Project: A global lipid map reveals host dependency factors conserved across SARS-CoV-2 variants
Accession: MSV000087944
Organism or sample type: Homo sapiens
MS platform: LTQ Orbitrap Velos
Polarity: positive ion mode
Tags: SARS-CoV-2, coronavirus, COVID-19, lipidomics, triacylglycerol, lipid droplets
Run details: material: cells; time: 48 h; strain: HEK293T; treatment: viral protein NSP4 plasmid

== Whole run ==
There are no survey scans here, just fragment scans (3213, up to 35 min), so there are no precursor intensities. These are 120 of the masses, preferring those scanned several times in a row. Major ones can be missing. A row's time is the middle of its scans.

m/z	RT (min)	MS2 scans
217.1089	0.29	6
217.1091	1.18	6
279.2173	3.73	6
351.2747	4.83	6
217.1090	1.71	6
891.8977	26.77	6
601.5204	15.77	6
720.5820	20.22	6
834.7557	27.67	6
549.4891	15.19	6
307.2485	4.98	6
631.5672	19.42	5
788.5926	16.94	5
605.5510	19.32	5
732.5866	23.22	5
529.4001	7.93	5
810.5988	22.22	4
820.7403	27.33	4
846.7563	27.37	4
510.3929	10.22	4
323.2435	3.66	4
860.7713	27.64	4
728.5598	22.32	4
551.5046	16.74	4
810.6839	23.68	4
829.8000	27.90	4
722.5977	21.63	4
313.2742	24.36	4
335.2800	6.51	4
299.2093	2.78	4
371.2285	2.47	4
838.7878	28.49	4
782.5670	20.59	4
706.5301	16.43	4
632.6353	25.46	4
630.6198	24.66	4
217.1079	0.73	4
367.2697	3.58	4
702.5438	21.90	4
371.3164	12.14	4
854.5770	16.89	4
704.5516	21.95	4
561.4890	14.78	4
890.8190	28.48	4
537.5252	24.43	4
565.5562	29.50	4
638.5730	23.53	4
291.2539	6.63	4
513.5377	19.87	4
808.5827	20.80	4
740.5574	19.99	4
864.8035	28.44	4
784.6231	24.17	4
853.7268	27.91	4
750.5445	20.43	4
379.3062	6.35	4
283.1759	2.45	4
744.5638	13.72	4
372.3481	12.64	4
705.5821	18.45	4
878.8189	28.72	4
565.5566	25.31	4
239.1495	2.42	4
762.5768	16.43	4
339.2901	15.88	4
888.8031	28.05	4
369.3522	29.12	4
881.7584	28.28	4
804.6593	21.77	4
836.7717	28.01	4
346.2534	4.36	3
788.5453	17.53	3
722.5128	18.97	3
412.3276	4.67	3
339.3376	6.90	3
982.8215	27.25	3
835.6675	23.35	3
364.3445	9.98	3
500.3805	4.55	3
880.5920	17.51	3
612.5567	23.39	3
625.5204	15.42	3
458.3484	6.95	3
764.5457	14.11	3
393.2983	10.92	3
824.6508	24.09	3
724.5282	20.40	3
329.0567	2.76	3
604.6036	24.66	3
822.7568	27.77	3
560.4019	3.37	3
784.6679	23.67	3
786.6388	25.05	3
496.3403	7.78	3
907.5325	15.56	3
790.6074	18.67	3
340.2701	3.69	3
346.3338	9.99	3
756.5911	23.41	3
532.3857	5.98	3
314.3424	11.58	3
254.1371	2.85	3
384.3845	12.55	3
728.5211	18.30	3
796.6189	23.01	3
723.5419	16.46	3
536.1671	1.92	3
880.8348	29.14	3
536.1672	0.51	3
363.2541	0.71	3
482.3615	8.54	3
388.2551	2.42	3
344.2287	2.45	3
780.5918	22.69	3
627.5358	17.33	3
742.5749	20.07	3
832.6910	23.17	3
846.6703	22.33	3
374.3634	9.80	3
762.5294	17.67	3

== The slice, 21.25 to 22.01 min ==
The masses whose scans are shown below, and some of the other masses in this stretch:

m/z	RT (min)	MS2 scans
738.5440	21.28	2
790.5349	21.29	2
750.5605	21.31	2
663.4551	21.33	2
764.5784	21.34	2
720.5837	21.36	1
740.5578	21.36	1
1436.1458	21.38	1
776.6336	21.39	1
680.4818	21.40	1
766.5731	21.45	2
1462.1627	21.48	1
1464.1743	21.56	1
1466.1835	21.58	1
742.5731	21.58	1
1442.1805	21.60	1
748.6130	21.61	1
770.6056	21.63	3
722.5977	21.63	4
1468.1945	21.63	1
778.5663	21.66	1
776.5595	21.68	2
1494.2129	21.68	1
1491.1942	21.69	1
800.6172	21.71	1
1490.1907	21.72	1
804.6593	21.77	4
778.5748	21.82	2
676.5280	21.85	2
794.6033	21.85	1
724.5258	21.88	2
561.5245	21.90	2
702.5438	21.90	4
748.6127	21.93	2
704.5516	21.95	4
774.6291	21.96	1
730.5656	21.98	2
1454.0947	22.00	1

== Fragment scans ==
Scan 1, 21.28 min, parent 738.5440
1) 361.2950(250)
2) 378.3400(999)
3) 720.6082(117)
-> Tentative composition C42H77NO7P+.

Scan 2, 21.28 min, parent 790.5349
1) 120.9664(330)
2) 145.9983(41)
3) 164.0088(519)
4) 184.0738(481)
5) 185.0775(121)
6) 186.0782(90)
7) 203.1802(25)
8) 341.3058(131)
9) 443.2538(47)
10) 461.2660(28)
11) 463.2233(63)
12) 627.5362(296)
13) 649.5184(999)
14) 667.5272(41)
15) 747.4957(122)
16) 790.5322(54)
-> Tentative composition C43H78NNaO8P+. This scan alone may not settle the call.
Peak assignments: 790.5322 = C43H78NNaO8P+ precursor | 747.4957 = C41H73NaO8P+ (C2H5N lost) | 627.5362 = C41H71O4+ | 463.2233 = C23H37NaO6P+ | 443.2538 = C21H41NaO6P+ | 341.3058 = C21H41O3+ | 164.0088 = C2H8NNaO4P+ | 145.9983 = C2H6NNaO3P+

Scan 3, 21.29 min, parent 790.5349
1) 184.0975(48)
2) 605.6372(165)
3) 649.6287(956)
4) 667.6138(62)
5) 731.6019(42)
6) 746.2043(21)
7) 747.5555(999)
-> Tentative composition C43H78NNaO8P+. This scan alone may not settle the call. Some main peaks are unassigned, so the spectrum may be mixed.

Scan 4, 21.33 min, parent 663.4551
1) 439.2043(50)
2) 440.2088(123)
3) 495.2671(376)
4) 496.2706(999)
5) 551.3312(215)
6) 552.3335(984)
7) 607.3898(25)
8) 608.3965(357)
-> Likely Tris(2,4-di-tert-butylphenyl)phosphate, CC(C)(C)c1ccc(OP(=O)(Oc2ccc(C(C)(C)C)cc2C(C)(C)C)Oc2ccc(C(C)(C)C)cc2C(C)(C)C)c(C(C)(C)C)c1 (C42H63O4P, [M+H]+).

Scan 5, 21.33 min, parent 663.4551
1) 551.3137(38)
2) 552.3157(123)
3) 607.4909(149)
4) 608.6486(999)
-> The ion is C42H64O4P+. This scan alone may not settle the call. Some main peaks are unassigned, so the spectrum may be mixed.

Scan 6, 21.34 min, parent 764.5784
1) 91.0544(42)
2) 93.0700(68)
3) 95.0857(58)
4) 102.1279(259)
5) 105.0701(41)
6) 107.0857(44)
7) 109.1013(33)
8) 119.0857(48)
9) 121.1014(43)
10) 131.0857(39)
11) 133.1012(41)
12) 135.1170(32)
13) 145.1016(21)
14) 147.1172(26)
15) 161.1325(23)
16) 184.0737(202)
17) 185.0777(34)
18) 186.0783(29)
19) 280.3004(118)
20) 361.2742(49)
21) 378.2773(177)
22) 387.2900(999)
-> By mass alone: 102.1279 C6H16N+, 95.0857 C7H11+, 93.0700 C7H9+.

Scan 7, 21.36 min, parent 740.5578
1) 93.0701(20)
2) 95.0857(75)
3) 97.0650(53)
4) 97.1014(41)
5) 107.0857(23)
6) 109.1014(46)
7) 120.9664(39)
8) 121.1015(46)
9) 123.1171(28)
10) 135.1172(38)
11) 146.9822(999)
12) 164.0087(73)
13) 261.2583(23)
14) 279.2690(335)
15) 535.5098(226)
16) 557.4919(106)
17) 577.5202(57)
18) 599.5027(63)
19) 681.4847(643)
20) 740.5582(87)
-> C40H80NNaO7P+; most likely C40H80NO7P as [M+Na]+. No structure assigned.
Peak assignments: 740.5582 = C40H80NNaO7P+ precursor | 681.4847 = C37H71NaO7P+ (C3H9N lost) | 577.5202 = C37H69O4+ | 535.5098 = C35H67O3+ | 279.2690 = C19H35O+ | 164.0087 = C2H8NNaO4P+ | 146.9822 = C2H5NaO4P+ | 121.1015 = C9H13+ | 109.1014 = C8H13+ | 97.1014 = C7H13+ | 97.0650 = C6H9O+ | 95.0857 = C7H11+

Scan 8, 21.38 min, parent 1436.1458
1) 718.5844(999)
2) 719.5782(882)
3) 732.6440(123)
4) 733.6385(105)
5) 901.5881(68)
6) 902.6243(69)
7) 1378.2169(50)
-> Elutes with scan 7, and the two masses fit one molecule, C40H80NO7P, as [M+Na]+ there and [2M+H]+ here. The ion is then C80H161N2O14P2+.

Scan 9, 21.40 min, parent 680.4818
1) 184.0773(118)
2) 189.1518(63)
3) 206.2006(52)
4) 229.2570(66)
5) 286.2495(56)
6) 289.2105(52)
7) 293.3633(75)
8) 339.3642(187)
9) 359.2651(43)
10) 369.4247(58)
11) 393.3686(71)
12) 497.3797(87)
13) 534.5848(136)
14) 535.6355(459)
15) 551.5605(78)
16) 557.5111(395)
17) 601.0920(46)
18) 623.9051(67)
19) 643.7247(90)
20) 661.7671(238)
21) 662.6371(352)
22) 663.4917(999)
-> Tentative composition C42H67NO4P+. This ion alone may not settle the call. Some main peaks are unassigned, so the spectrum may be mixed.

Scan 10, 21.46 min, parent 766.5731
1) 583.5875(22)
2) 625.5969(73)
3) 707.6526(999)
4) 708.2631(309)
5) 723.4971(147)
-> Tentative composition C44H81NO7P+. This scan alone may not settle the call. Some main peaks are unassigned, so the spectrum may be mixed.

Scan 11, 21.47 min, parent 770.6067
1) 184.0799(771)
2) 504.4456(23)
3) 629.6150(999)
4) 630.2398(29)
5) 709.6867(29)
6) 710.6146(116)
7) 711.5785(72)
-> The ion is C44H85NO7P+.

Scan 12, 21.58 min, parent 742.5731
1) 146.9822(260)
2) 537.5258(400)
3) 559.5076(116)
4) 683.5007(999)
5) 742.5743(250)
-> C40H82NNaO7P+; most likely C40H82NO7P as [M+Na]+. No structure assigned.
Peak assignments: 742.5743 = C40H82NNaO7P+ precursor | 683.5007 = C37H73NaO7P+ (C3H9N lost) | 537.5258 = C35H69O3+ | 146.9822 = C2H5NaO4P+

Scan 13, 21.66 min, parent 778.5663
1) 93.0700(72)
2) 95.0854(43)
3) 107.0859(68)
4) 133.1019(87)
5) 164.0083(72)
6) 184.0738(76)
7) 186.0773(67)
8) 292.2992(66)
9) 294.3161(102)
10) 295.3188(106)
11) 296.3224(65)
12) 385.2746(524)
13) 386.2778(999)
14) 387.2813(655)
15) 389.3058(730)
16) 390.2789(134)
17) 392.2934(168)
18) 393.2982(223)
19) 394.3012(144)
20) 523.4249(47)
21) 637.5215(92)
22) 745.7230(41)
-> By mass alone: 133.1019 C10H13+, 107.0859 C8H11+, 93.0700 C7H9+.

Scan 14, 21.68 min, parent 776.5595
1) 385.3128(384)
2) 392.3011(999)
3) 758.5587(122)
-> Tentative composition C45H79NO7P+.

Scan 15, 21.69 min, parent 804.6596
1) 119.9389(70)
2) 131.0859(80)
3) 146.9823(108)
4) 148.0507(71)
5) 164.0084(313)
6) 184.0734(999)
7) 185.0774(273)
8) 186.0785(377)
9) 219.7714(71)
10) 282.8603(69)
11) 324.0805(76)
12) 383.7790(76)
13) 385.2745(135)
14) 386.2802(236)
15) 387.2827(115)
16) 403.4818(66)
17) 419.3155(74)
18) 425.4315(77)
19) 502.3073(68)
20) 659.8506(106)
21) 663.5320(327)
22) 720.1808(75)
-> By mass alone: 131.0859 C10H11+.

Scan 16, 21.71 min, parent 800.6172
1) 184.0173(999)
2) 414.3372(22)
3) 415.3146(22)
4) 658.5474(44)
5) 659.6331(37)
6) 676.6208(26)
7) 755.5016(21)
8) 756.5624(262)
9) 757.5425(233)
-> Tentative composition C45H87NO8P+.

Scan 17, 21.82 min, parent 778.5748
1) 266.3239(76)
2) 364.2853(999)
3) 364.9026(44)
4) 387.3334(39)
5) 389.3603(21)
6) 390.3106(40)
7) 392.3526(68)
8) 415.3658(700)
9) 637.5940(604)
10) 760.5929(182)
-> Tentative composition C45H81NO7P+.
Peak assignments: 637.5940 = C44H77O2+ | 392.3526 = C25H46NO2+ | 364.2853 = C22H38NO3+

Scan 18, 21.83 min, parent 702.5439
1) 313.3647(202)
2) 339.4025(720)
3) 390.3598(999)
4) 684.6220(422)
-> Likely the lipid PE 34:0 (C39H78NO8P, [M+H-H2O]+). Some main peaks are unassigned, so the spectrum may be mixed.

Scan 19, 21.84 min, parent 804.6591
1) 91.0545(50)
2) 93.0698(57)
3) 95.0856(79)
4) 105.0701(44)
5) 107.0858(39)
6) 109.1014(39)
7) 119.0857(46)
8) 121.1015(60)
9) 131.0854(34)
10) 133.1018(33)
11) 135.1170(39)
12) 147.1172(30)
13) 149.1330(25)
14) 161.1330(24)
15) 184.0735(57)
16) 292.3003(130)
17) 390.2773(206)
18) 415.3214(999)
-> By mass alone: 121.1015 C9H13+, 95.0856 C7H11+, 93.0698 C7H9+.

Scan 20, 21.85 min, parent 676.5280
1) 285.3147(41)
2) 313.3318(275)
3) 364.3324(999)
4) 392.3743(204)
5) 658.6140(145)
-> Tentative composition C37H75NO7P+. This scan alone may not settle the call.

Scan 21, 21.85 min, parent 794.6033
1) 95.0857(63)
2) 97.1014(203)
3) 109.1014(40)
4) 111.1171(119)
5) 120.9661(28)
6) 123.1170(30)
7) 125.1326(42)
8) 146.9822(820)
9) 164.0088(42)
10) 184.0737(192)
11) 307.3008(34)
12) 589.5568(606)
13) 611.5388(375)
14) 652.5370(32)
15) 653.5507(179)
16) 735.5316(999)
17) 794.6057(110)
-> Tentatively the lipid PC O-36:2 (C44H86NO7P, [M+Na]+).
Peak assignments: 794.6057 = C44H86NNaO7P+ precursor | 735.5316 = C41H77NaO7P+ (C3H9N lost) | 611.5388 = C39H72NaO3+ | 589.5568 = C39H73O3+ | 164.0088 = C2H8NNaO4P+ | 146.9822 = C2H5NaO4P+ | 125.1326 = C9H17+ | 111.1171 = C8H15+ | 109.1014 = C8H13+ | 97.1014 = C7H13+ | 95.0857 = C7H11+

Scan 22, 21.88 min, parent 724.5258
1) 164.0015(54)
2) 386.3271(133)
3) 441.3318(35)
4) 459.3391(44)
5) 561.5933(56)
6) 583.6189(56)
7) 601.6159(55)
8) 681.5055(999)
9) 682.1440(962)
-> The ion is C39H76NNaO7P+. This scan alone may not settle the call.

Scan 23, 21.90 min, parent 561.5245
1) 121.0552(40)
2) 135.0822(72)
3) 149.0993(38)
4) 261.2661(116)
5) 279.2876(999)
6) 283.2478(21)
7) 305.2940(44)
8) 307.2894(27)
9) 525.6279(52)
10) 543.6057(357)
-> Tentative composition C37H69O3+. This scan alone may not settle the call. Some main peaks are unassigned, so the spectrum may be mixed.

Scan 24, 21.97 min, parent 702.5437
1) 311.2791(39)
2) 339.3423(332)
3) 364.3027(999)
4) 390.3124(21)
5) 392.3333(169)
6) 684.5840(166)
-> The ion is C39H77NO7P+. This scan alone may not settle the call.

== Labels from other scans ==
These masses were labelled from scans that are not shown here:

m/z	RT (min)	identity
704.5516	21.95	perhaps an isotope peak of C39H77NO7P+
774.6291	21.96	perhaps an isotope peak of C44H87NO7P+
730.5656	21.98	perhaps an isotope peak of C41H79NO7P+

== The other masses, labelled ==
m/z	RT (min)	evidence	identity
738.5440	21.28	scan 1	tentatively C42H77NO7P+
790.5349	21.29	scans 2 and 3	tentatively C43H78NNaO8P+
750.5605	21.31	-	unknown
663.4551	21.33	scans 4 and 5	likely Tris(2,4-di-tert-butylphenyl)phosphate, C42H63O4P [M+H]+, usually a lab contaminant
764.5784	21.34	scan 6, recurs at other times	unknown (perhaps background, or a peak's tail)
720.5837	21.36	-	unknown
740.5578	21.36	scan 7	probably C40H80NO7P [M+Na]+
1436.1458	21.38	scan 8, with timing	probably [2M+H]+ of the molecule that gives 740.5578 (C40H80NO7P)
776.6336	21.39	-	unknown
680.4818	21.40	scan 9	tentatively C42H67NO4P+ (the spectrum may be mixed)
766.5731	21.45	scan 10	tentatively C44H81NO7P+ (the spectrum may be mixed)
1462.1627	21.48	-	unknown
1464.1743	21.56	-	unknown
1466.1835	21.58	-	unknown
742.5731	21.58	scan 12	probably C40H82NO7P [M+Na]+
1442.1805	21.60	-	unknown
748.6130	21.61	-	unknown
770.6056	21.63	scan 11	C44H85NO7P+
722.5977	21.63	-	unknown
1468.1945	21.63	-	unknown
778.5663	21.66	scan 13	unknown
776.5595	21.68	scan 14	tentatively C45H79NO7P+
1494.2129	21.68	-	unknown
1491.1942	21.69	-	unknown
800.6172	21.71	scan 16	tentatively C45H87NO8P+
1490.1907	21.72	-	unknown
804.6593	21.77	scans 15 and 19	unknown
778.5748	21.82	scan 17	tentatively C45H81NO7P+
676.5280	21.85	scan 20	tentatively C37H75NO7P+
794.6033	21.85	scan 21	tentatively PC O-36:2, C44H86NO7P [M+Na]+
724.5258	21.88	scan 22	probably C39H76NNaO7P+
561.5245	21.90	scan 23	tentatively C37H69O3+ (the spectrum may be mixed)
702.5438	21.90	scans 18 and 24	likely PE 34:0, C39H78NO8P [M+H-H2O]+ (the spectrum may be mixed)
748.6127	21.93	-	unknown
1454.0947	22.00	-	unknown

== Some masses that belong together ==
- At 21.36 min, 2 masses probably come from one molecule, C40H80NO7P: 740.5578 [M+Na]+ and 1436.1458 [2M+H]+.